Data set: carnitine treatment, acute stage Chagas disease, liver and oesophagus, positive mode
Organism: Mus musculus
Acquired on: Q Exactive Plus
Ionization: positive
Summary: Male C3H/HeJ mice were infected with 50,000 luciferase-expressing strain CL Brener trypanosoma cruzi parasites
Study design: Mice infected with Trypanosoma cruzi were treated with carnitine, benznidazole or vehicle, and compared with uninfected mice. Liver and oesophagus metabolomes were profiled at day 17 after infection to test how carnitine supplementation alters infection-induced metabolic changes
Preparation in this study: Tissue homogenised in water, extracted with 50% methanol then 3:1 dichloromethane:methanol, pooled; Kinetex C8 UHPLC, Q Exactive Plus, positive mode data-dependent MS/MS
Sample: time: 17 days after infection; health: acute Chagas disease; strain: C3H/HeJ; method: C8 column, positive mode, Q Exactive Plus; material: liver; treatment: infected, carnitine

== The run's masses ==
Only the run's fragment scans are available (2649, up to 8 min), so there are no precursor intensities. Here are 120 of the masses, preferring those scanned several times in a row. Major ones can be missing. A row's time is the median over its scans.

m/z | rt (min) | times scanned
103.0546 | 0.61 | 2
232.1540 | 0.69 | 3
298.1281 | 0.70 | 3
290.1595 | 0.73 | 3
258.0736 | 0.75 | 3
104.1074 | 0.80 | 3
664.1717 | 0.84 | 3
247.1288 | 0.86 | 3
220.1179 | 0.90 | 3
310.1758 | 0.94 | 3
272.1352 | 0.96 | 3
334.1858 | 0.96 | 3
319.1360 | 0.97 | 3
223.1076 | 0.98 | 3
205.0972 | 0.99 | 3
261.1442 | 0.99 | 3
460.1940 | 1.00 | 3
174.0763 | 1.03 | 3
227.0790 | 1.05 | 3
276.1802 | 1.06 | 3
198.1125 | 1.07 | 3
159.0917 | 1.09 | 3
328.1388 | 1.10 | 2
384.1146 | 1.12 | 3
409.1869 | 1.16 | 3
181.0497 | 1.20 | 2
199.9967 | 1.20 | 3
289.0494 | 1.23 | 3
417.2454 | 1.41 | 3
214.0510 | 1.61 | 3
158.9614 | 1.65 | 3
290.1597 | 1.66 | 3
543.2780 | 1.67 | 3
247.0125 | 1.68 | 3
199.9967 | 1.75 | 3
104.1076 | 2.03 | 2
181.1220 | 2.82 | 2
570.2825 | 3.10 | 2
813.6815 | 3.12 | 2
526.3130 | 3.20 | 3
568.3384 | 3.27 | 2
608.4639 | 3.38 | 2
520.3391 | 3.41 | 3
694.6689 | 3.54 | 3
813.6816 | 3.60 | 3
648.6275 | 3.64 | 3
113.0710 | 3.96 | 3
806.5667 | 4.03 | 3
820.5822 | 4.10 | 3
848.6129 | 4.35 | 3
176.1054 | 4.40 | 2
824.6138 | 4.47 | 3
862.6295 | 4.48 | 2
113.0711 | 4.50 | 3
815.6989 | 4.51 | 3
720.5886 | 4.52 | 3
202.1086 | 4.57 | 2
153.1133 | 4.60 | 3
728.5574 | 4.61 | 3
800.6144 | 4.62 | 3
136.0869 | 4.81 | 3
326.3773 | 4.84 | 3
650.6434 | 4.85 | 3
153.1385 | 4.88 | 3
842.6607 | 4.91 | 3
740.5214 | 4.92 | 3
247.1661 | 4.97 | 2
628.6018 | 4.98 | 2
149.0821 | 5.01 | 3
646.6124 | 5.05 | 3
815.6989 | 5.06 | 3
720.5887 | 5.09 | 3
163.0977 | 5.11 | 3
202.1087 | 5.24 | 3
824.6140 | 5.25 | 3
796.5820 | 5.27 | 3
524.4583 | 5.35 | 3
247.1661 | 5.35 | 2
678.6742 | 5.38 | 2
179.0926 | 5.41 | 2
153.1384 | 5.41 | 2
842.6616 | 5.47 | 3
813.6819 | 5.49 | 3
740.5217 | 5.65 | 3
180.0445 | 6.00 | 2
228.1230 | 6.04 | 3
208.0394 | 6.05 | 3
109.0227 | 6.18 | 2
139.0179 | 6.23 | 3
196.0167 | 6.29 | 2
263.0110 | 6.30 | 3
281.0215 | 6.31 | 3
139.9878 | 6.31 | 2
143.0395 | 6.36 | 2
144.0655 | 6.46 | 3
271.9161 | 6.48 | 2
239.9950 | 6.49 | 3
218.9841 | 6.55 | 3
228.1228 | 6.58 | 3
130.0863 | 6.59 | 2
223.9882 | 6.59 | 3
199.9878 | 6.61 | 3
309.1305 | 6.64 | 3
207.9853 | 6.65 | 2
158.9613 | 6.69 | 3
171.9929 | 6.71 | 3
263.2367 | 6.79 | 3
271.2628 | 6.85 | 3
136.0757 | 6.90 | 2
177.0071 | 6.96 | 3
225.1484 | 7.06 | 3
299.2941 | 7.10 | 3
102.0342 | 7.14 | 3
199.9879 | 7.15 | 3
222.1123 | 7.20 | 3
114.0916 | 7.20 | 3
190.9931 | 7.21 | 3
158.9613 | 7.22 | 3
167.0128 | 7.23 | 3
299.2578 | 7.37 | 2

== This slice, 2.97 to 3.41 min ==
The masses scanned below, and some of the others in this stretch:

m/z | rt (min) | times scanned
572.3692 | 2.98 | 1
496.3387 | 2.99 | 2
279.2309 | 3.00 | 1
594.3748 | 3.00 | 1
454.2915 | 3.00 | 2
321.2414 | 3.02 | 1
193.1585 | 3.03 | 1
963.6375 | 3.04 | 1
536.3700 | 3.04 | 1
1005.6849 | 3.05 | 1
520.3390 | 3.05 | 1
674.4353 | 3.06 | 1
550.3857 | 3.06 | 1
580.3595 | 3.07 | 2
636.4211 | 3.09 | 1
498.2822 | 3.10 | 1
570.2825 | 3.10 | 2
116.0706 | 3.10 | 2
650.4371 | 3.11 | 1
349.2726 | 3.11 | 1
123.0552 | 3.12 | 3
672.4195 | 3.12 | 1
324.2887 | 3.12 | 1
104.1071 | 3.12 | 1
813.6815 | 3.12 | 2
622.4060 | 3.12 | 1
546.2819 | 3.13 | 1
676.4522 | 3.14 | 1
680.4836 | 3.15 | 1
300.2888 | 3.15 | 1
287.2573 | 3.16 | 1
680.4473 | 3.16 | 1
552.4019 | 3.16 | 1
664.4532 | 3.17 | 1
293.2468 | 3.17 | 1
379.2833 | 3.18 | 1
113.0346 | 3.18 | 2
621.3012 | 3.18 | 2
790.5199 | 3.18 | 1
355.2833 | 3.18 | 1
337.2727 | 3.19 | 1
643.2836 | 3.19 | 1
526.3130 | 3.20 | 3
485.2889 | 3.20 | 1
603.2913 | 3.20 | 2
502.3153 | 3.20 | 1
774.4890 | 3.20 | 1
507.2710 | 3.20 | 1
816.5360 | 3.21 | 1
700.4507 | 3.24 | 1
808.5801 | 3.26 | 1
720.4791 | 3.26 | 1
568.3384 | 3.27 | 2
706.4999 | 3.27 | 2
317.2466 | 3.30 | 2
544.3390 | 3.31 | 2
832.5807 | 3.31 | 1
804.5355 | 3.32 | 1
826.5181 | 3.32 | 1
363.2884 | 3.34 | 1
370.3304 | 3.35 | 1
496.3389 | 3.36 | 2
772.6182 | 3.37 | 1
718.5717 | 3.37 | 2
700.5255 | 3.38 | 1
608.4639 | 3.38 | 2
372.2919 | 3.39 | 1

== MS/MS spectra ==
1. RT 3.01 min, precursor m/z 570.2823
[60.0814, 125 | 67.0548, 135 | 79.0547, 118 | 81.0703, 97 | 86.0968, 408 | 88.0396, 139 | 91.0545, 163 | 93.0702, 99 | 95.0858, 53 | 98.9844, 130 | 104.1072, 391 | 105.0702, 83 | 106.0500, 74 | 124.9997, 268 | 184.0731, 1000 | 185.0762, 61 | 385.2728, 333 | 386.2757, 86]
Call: Tentatively the lipid LPS 22:6 (C28H44NO9P, [M+H]+). This scan alone may not settle the call. Confidence 0.55.
Peak assignments:
- 60.0814 = C3H10N+
- 67.0548 = C5H7+
- 79.0547 = C6H7+
- 81.0703 = C6H9+
- 86.0968 = C5H12N+
- 88.0396 = C3H6NO2+
- 91.0545 = C7H7+
- 93.0702 = C7H9+
- 95.0858 = C7H11+
- 98.9844 = H4O4P+
- 104.1072 = C5H14NO+
- 105.0702 = C8H9+
- 106.0500 = C3H8NO3+
- 124.9997 = C2H6O4P+
- 184.0731 = C5H15NO4P+

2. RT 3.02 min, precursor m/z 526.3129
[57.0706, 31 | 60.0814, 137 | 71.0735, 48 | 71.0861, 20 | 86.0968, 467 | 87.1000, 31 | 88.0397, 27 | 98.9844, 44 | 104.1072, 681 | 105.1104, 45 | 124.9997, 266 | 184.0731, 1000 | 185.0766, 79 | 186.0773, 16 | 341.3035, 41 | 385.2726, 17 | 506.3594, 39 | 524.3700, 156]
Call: Tentatively the lipid PC 16:0;O (C24H48NO9P, [M+H]+). Confidence 0.82.
Peak assignments:
- 60.0814 = C3H10N+
- 86.0968 = C5H12N+
- 98.9844 = H4O4P+
- 104.1072 = C5H14NO+
- 124.9997 = C2H6O4P+
- 184.0731 = C5H15NO4P+
- 341.3035 = C21H41O3+

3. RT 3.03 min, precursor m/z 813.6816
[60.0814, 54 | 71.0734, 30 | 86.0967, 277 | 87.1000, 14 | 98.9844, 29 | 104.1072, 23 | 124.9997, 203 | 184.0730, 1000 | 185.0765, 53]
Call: sphingomyelin; SM 42:2;O2; C47H93N2O6P; [M+H]+. Only the total of carbons and double bonds is known.
Peak assignments:
- 60.0814 = C3H10N+
- 86.0967 = C5H12N+
- 124.9997 = C2H6O4P+
- 184.0730 = C5H15NO4P+

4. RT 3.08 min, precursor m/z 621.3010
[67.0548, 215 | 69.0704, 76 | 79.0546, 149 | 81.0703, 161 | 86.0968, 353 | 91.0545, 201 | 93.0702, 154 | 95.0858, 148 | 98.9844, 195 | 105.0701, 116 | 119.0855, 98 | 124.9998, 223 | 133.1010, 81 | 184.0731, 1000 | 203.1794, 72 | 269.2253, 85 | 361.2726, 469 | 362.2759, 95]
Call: By mass alone: 133.1010 C10H13+, 119.0855 C9H11+, 105.0701 C8H9+, 95.0858 C7H11+, 93.0702 C7H9+, 91.0545 C7H7+, 86.0968 C5H12N+, 81.0703 C6H9+, 79.0546 C6H7+, 69.0704 C5H9+, 67.0548 C5H7+.

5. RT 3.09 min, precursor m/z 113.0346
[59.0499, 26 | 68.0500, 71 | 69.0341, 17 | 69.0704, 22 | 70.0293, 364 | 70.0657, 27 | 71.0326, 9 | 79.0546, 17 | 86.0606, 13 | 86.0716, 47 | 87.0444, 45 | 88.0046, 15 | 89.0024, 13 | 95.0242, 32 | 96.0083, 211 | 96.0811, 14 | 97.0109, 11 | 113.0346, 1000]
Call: [M+H]+ of C4H4N2O2; a weak lead is Uracil, O=c1cc[nH]c(=O)[nH]1 or something close to it. Confidence 0.63.
Peak assignments:
- 70.0293 = C3H4NO+ (loss of HNCO)
- 95.0242 = C4H3N2O+ (loss of H2O)
- 96.0083 = C4H2NO2+ (loss of NH3)
- 113.0346 = precursor
Structure candidates for C4H4N2O2 [M+H]+, most likely first:
- 28% Uracil, O=c1cc[nH]c(=O)[nH]1
- 72% something else

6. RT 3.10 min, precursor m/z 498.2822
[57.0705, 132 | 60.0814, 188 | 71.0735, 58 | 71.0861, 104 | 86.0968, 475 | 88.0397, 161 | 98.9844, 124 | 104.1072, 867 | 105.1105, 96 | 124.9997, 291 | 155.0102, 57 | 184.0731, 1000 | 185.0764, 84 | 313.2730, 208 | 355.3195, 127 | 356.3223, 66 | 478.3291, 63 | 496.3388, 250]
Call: Tentatively the lipid LPS 16:0 (C22H44NO9P, [M+H]+). Confidence 0.68.
Peak assignments:
- 57.0705 = C4H9+
- 60.0814 = C3H10N+
- 71.0861 = C5H11+
- 86.0968 = C5H12N+
- 88.0397 = C3H6NO2+
- 98.9844 = H4O4P+
- 104.1072 = C5H14NO+
- 124.9997 = C2H6O4P+
- 155.0102 = C3H8O5P+
- 184.0731 = C5H15NO4P+
- 313.2730 = C19H37O3+

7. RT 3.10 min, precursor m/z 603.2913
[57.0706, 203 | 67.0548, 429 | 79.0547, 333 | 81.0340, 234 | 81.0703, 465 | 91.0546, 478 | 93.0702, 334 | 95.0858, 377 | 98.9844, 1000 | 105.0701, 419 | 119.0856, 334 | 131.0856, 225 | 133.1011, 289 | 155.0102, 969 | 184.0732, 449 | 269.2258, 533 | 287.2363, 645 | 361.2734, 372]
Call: By mass alone: 133.1011 C10H13+, 131.0856 C10H11+, 119.0856 C9H11+, 105.0701 C8H9+, 95.0858 C7H11+, 93.0702 C7H9+, 91.0546 C7H7+, 81.0703 C6H9+, 81.0340 C5H5O+, 79.0547 C6H7+, 67.0548 C5H7+, 57.0706 C4H9+.

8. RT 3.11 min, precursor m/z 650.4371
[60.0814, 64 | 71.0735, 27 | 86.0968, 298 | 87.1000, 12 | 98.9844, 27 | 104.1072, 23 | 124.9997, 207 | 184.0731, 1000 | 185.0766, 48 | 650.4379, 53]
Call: Probably PC 25:1;O, C33H65NO9P, as [M]+. Confidence 0.70.
Peak assignments:
- 60.0814 = C3H10N+
- 86.0968 = C5H12N+
- 124.9997 = C2H6O4P+
- 184.0731 = C5H15NO4P+
- 650.4379 = precursor

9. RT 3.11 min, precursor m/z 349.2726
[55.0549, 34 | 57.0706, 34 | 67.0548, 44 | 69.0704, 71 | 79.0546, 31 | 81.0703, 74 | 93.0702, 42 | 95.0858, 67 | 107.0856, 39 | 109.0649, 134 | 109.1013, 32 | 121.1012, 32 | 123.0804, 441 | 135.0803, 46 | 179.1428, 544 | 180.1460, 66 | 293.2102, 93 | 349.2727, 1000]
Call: [M+H]+ of C22H36O3; a weak lead is 12,15-Epoxy-13,14-dimethyleicosa-10,12,14-trienoic acid, CCCCCc1oc(C=CCCCCCCCCC(=O)O)c(C)c1C or something close to it. Confidence 0.54. Class: Fatty Acyls.
Peak assignments:
- 55.0549 = C4H7+
- 57.0706 = C4H9+
- 67.0548 = C5H7+
- 69.0704 = C5H9+
- 79.0546 = C6H7+
- 81.0703 = C6H9+
- 93.0702 = C7H9+
- 95.0858 = C7H11+
- 107.0856 = C8H11+
- 109.0649 = C7H9O+
- 109.1013 = C8H13+
- 121.1012 = C9H13+
- 123.0804 = C8H11O+
- 135.0803 = C9H11O+
- 179.1428 = C12H19O+
- 293.2102 = C18H29O3+ (loss of C4H8)
- 349.2727 = precursor

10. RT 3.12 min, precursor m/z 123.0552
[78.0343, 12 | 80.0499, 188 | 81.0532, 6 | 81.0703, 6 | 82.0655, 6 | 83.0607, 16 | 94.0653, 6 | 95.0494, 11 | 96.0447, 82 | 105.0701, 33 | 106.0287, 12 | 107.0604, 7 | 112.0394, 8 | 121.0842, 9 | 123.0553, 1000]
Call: [M+H]+ of C6H6N2O; a weak lead is Nicotinamide, NC(=O)c1cccnc1 or something close to it. Confidence 0.65. Class: Pyridines and derivatives.
Peak assignments:
- 78.0343 = C5H4N+ (loss of CH3NO)
- 80.0499 = C5H6N+ (loss of HNCO)
- 96.0447 = C5H6NO+ (loss of HCN)
- 106.0287 = C6H4NO+ (loss of NH3)
- 123.0553 = precursor
Structure candidates for C6H6N2O [M+H]+, most likely first:
- 43% Nicotinamide, NC(=O)c1cccnc1
- 57% something else

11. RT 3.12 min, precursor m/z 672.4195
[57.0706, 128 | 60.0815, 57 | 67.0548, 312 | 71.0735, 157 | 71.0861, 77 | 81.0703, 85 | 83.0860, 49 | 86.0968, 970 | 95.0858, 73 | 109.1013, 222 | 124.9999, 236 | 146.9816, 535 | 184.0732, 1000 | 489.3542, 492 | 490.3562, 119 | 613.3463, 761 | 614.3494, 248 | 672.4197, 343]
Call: Tentative composition C33H64NNaO9P+. Confidence 0.63.
Peak assignments:
- 57.0706 = C4H9+
- 60.0815 = C3H10N+
- 67.0548 = C5H7+
- 71.0861 = C5H11+
- 81.0703 = C6H9+
- 83.0860 = C6H11+
- 86.0968 = C5H12N+
- 95.0858 = C7H11+
- 109.1013 = C8H13+
- 146.9816 = C2H5NaO4P+
- 489.3542 = C28H50NaO5+
- 613.3463 = C30H55NaO9P+ (loss of C3H9N)
- 672.4197 = precursor

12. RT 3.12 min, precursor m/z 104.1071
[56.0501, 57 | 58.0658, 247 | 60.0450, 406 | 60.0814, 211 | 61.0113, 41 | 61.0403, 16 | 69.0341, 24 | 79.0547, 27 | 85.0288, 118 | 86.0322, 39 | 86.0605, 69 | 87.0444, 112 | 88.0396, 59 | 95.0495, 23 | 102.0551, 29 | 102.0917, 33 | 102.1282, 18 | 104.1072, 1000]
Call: Tentative composition C5H14NO+. Possibly formed in the source. Confidence 0.83.
Peak assignments:
- 56.0501 = C3H6N+
- 58.0658 = C3H8N+ (loss of C2H6O)
- 60.0450 = C2H6NO+ (loss of C3H8)
- 60.0814 = C3H10N+ (loss of C2H4O)
- 104.1072 = precursor

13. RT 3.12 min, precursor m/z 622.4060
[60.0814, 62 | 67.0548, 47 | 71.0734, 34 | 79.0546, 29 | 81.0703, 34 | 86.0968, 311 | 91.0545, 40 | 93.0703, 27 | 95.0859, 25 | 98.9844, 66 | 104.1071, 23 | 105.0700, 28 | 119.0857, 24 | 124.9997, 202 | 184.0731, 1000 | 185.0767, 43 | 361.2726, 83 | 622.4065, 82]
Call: Probably PC 23:1;O, C31H60NO9P, as [M+H]+. Confidence 0.79.
Peak assignments:
- 60.0814 = C3H10N+
- 67.0548 = C5H7+
- 86.0968 = C5H12N+
- 98.9844 = H4O4P+
- 124.9997 = C2H6O4P+
- 184.0731 = C5H15NO4P+
- 622.4065 = precursor

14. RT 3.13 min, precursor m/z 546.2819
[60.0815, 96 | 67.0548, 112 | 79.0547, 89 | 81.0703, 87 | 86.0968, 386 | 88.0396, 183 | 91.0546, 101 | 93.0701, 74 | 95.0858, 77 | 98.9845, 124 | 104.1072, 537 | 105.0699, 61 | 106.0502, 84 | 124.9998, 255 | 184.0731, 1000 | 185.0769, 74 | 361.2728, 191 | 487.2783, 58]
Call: Tentative composition C26H45NO9P+. This spectrum alone may not be enough to confirm it. Confidence 0.69.
Peak assignments:
- 60.0815 = C3H10N+
- 67.0548 = C5H7+
- 79.0547 = C6H7+
- 81.0703 = C6H9+
- 86.0968 = C5H12N+
- 88.0396 = C3H6NO2+
- 91.0546 = C7H7+
- 93.0701 = C7H9+
- 95.0858 = C7H11+
- 98.9845 = H4O4P+
- 104.1072 = C5H14NO+
- 105.0699 = C8H9+
- 106.0502 = C3H8NO3+
- 124.9998 = C2H6O4P+
- 184.0731 = C5H15NO4P+
- 361.2728 = C23H37O3+

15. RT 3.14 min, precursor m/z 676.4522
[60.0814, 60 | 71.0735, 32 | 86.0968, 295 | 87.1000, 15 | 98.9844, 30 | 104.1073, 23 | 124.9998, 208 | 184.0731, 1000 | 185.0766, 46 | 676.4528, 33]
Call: Tentative composition C35H67NO9P+.
Peak assignments:
- 60.0814 = C3H10N+
- 86.0968 = C5H12N+
- 124.9998 = C2H6O4P+
- 184.0731 = C5H15NO4P+
- 676.4528 = precursor

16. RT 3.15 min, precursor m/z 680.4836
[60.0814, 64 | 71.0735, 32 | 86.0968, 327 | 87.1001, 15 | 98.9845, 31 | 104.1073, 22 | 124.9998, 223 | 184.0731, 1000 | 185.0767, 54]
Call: Tentative composition C35H71NO9P+. Confidence 0.68. Class: Glycerophospholipids.
Peak assignments:
- 60.0814 = C3H10N+
- 86.0968 = C5H12N+
- 124.9998 = C2H6O4P+
- 184.0731 = C5H15NO4P+

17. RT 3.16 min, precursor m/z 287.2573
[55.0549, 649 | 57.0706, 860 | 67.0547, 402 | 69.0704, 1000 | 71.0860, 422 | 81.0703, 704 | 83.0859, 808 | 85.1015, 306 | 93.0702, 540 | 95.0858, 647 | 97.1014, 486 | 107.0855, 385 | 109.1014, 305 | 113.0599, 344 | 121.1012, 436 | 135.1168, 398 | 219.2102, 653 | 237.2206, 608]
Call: By mass alone: 97.1014 C7H13+, 85.1015 C6H13+, 83.0859 C6H11+, 81.0703 C6H9+, 71.0860 C5H11+, 69.0704 C5H9+, 67.0547 C5H7+, 57.0706 C4H9+, 55.0549 C4H7+.

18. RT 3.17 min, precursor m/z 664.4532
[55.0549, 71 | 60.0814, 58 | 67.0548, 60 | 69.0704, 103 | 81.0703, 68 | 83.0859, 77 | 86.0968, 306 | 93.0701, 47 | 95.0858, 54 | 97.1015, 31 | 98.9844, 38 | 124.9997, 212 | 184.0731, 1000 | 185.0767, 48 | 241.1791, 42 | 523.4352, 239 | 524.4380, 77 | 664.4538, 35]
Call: Tentative composition C34H67NO9P+. Confidence 0.70.
Peak assignments:
- 55.0549 = C4H7+
- 60.0814 = C3H10N+
- 67.0548 = C5H7+
- 69.0704 = C5H9+
- 81.0703 = C6H9+
- 83.0859 = C6H11+
- 86.0968 = C5H12N+
- 93.0701 = C7H9+
- 95.0858 = C7H11+
- 124.9997 = C2H6O4P+
- 184.0731 = C5H15NO4P+
- 241.1791 = C14H25O3+
- 523.4352 = C32H59O5+
- 664.4538 = precursor

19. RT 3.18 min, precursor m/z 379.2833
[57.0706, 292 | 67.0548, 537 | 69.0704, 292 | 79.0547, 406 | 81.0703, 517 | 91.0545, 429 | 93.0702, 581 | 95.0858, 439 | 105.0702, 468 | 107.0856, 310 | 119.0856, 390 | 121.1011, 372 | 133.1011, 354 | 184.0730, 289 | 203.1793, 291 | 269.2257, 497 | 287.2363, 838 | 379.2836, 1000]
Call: By mass alone: 133.1011 C10H13+, 121.1011 C9H13+, 119.0856 C9H11+, 107.0856 C8H11+, 105.0702 C8H9+, 95.0858 C7H11+, 93.0702 C7H9+, 91.0545 C7H7+, 81.0703 C6H9+, 79.0547 C6H7+, 69.0704 C5H9+, 67.0548 C5H7+, 57.0706 C4H9+.

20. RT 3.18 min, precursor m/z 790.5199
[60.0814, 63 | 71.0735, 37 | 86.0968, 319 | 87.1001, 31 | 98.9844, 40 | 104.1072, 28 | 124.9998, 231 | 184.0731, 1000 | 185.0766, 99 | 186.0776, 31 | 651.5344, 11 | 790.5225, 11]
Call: Tentative composition C41H77NO11P+. Confidence 0.76.
Peak assignments:
- 60.0814 = C3H10N+
- 86.0968 = C5H12N+
- 124.9998 = C2H6O4P+
- 184.0731 = C5H15NO4P+
- 790.5225 = precursor
Structure candidates for C41H77NO11P [M+H]+, most likely first:
- 10% CCCCCCCCCCCCCCC(=O)OCC(COP(=O)(O)OCC[N+](C)(C)C)OC(=O)CC=CCC1C(O)CC(O)C1C=CC(O)CCCCC
- 8% CCCCCCCCCCCCCCC(=O)OC(COC(=O)CC=CCC1C(O)CC(O)C1C=CC(O)CCCCC)COP(=O)(O)OCC[N+](C)(C)C
- 5% CCCCCCCCCCCCCCCC(=O)OCC(COP(=O)(O)OCC[N+](C)(C)C)OC(=O)CCCCCCCC(C=CC=O)OC1CCCCO1
- 77% something else

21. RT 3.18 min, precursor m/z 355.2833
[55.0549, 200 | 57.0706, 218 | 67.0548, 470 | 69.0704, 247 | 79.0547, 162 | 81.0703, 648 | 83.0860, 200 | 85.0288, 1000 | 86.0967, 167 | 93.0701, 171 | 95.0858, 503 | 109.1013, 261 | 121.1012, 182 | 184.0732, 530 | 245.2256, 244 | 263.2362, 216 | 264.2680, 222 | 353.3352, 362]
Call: By mass alone: 121.1012 C9H13+, 109.1013 C8H13+, 95.0858 C7H11+, 93.0701 C7H9+, 86.0967 C5H12N+, 85.0288 C4H5O2+, 83.0860 C6H11+, 81.0703 C6H9+, 79.0547 C6H7+, 69.0704 C5H9+, 67.0548 C5H7+, 57.0706 C4H9+, 55.0549 C4H7+.

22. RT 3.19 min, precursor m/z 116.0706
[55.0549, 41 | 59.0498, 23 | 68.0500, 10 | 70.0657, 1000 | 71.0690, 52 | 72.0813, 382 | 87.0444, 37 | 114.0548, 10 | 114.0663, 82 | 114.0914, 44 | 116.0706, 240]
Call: Tentatively Proline, O=C(O)C1CCCN1 (C5H9NO2, [M+H]+). Confidence 0.68. Class: Carboxylic acids and derivatives.
Peak assignments:
- 55.0549 = C4H7+ (loss of CH3NO2)
- 70.0657 = C4H8N+ (loss of CH2O2)
- 72.0813 = C4H10N+ (loss of CO2)
- 116.0706 = precursor
Structure candidates for C5H9NO2 [M+H]+, most likely first:
- 68% Proline, O=C(O)C1CCCN1
- 4% 2-imino-3-methylbutanoic acid, CC(C)C(=N)C(=O)O
- 3% 2-(prop-1-enylamino)acetic acid, CC=CNCC(=O)O
- 25% something else

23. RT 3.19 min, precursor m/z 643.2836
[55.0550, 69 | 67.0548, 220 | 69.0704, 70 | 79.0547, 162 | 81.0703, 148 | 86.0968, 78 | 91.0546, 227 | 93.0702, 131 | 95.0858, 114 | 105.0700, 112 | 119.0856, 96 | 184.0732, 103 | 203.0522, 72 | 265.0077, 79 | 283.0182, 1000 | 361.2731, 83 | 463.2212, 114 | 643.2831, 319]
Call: Likely formula C29H49O12P ([M+Na]+, ion C29H49NaO12P+). Confidence 0.90. Class: Glycerophospholipids.
Peak assignments:
- 55.0550 = C4H7+
- 67.0548 = C5H7+
- 69.0704 = C5H9+
- 79.0547 = C6H7+
- 81.0703 = C6H9+
- 91.0546 = C7H7+
- 93.0702 = C7H9+
- 95.0858 = C7H11+
- 105.0700 = C8H9+
- 119.0856 = C9H11+
- 203.0522 = C6H12NaO6+
- 265.0077 = C6H11NaO8P+
- 283.0182 = C6H13NaO9P+
- 463.2212 = C23H37NaO6P+
- 643.2831 = precursor

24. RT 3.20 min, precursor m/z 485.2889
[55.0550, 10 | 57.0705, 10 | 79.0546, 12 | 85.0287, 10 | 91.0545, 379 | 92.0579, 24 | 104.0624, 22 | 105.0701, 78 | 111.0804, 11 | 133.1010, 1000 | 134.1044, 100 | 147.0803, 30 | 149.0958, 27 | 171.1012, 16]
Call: [M+H]+ of C29H40O6; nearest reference CCCc1ccc(C2OC(C(O)CO)C3OC(c4ccc(CCC)cc4)OC(CCC)C3O2)cc1, or a close isomer. Belongs to Benzene and substituted derivatives.
Peak assignments:
- 91.0545 = C7H7+
- 105.0701 = C8H9+
- 111.0804 = C7H11O+
- 133.1010 = C10H13+
- 147.0803 = C10H11O+
- 149.0958 = C10H13O+

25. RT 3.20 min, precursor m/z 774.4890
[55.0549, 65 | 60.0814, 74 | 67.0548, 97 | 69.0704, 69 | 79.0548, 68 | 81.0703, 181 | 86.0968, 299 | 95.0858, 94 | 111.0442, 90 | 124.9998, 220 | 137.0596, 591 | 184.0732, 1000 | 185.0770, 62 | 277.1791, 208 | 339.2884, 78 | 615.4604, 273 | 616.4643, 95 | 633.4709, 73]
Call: By mass alone: 95.0858 C7H11+, 86.0968 C5H12N+, 81.0703 C6H9+, 79.0548 C6H7+, 69.0704 C5H9+, 67.0548 C5H7+, 60.0814 C3H10N+, 55.0549 C4H7+.

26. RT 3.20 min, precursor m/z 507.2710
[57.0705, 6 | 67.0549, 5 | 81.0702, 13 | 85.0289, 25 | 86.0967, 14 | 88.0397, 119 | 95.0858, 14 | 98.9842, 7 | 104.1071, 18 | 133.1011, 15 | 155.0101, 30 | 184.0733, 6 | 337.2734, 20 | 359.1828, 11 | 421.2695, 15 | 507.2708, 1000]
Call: Appears at about the same time as scan 24, and together they fit one molecule, C29H40O6, as [M+H]+ there and [M+Na]+ here. Going by this scan only: By mass alone: 133.1011 C10H13+, 104.1071 C5H14NO+, 95.0858 C7H11+, 88.0397 C3H6NO2+, 86.0967 C5H12N+, 85.0289 C4H5O2+, 81.0702 C6H9+, 57.0705 C4H9+.

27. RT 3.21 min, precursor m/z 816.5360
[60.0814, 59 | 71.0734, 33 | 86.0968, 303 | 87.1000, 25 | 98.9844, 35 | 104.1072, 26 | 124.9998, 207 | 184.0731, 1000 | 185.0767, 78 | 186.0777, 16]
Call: By mass alone: 86.0968 C5H12N+, 60.0814 C3H10N+.

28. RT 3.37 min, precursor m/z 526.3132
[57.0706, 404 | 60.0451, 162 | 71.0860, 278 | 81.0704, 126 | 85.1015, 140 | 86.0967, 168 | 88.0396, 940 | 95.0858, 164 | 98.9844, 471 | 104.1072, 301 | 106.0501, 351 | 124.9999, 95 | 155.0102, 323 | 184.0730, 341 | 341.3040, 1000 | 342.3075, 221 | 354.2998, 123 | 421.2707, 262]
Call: Lipid LPS 18:0 (C24H48NO9P, [M+H]+); chains and positions are not fixed. Confidence 0.93.
Peak assignments:
- 57.0706 = C4H9+
- 60.0451 = C2H6NO+
- 71.0860 = C5H11+
- 81.0704 = C6H9+
- 85.1015 = C6H13+
- 86.0967 = C5H12N+
- 88.0396 = C3H6NO2+
- 95.0858 = C7H11+
- 98.9844 = H4O4P+
- 104.1072 = C5H14NO+
- 106.0501 = C3H8NO3+
- 124.9999 = C2H6O4P+
- 155.0102 = C3H8O5P+
- 184.0730 = C5H15NO4P+
- 341.3040 = C21H41O3+
- 354.2998 = C21H40NO3+
- 421.2707 = C21H42O6P+

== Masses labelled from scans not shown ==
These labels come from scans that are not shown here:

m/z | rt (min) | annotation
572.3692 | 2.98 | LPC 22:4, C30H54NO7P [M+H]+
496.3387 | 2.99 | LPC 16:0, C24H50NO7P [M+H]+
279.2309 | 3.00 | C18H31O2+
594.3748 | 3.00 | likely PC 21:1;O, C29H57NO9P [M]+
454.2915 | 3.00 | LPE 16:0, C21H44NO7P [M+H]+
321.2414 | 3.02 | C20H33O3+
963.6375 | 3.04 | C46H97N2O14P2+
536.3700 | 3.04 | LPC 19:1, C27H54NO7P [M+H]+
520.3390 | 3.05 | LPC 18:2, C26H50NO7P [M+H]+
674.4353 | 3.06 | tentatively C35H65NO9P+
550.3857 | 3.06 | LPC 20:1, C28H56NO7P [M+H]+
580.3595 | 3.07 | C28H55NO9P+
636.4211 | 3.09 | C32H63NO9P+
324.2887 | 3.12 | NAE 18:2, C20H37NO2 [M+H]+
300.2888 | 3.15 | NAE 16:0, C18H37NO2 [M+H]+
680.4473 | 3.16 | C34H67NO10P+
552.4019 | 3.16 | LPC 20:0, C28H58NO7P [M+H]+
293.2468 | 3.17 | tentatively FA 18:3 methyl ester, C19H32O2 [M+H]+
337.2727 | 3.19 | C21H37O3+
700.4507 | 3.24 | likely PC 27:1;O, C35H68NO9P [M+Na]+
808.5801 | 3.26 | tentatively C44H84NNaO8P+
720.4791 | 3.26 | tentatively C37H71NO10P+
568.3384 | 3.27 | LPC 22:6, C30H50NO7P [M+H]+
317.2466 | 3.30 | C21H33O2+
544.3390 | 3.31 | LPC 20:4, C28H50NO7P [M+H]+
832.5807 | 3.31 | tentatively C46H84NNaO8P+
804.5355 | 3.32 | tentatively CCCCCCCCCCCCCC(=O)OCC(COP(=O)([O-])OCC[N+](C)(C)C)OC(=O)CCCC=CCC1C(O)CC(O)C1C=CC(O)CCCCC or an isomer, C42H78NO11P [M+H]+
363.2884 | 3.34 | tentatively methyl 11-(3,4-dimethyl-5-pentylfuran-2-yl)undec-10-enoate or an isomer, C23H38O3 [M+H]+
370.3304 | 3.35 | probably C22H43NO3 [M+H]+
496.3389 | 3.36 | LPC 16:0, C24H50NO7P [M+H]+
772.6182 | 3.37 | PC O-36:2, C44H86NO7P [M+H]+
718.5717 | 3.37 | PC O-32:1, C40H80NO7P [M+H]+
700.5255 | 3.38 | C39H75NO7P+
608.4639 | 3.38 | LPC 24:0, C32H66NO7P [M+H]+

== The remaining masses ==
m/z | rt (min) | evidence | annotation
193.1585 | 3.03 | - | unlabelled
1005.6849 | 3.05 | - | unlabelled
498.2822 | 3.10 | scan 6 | tentatively LPS 16:0, C22H44NO9P [M+H]+
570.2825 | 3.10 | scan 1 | tentatively LPS 22:6, C28H44NO9P [M+H]+
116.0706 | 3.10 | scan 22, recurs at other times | tentatively Proline, C5H9NO2 [M+H]+ (perhaps background, or a peak's tail)
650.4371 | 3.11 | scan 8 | likely PC 25:1;O, C33H65NO9P [M]+
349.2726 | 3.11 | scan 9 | tentatively 12,15-Epoxy-13,14-dimethyleicosa-10,12,14-trienoic acid or an isomer, C22H36O3 [M+H]+
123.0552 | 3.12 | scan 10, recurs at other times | tentatively Nicotinamide or an isomer, C6H6N2O [M+H]+ (perhaps background, or a peak's tail)
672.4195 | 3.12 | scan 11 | tentatively C33H64NNaO9P+
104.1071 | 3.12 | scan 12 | tentatively C5H14NO+
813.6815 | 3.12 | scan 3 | SM 42:2;O2, C47H93N2O6P [M+H]+
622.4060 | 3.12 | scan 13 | likely PC 23:1;O, C31H60NO9P [M+H]+
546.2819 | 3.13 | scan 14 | tentatively C26H45NO9P+
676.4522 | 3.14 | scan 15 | tentatively C35H67NO9P+
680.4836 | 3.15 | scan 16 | tentatively C35H71NO9P+
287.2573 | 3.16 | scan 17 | unlabelled
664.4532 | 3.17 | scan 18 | tentatively C34H67NO9P+
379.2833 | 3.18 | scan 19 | unlabelled
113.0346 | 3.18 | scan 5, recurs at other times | tentatively Uracil or an isomer, C4H4N2O2 [M+H]+ (perhaps background, or a peak's tail)
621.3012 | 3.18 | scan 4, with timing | probably [M+H]+ of the molecule that gives 643.2836 (C29H49O12P)
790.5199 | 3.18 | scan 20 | tentatively C41H77NO11P+
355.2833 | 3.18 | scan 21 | unlabelled
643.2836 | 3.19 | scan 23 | probably C29H49O12P [M+Na]+
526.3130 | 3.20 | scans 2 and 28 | LPS 18:0, C24H48NO9P [M+H]+
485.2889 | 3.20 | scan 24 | tentatively CCCc1ccc(C2OC(C(O)CO)C3OC(c4ccc(CCC)cc4)OC(CCC)C3O2)cc1 or an isomer, C29H40O6 [M+H]+
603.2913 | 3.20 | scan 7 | unlabelled
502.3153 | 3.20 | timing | probably [M+NH4]+ of the molecule that gives 485.2889 (C29H40O6)
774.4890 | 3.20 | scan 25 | unlabelled
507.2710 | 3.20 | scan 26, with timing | probably [M+Na]+ of the molecule that gives 485.2889 (C29H40O6)
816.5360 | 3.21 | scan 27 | unlabelled
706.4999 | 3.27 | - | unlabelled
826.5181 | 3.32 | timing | probably [M+Na]+ of the molecule that gives 804.5355 (C42H78NO11P)
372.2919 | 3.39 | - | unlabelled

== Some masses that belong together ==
- At 3.19 min, 2 masses probably come from one molecule, C29H49O12P: 643.2836 [M+Na]+ and 621.3012 [M+H]+.
- At 3.20 min, 3 masses probably come from one molecule, tentatively CCCc1ccc(C2OC(C(O)CO)C3OC(c4ccc(CCC)cc4)OC(CCC)C3O2)cc1 or an isomer (C29H40O6): 485.2889 [M+H]+, 507.2710 [M+Na]+ and 502.3153 [M+NH4]+.
- At 3.32 min, 2 masses probably come from one molecule, tentatively CCCCCCCCCCCCCC(=O)OCC(COP(=O)([O-])OCC[N+](C)(C)C)OC(=O)CCCC=CCC1C(O)CC(O)C1C=CC(O)CCCCC or an isomer (C42H78NO11P): 804.5355 [M+H]+ and 826.5181 [M+Na]+.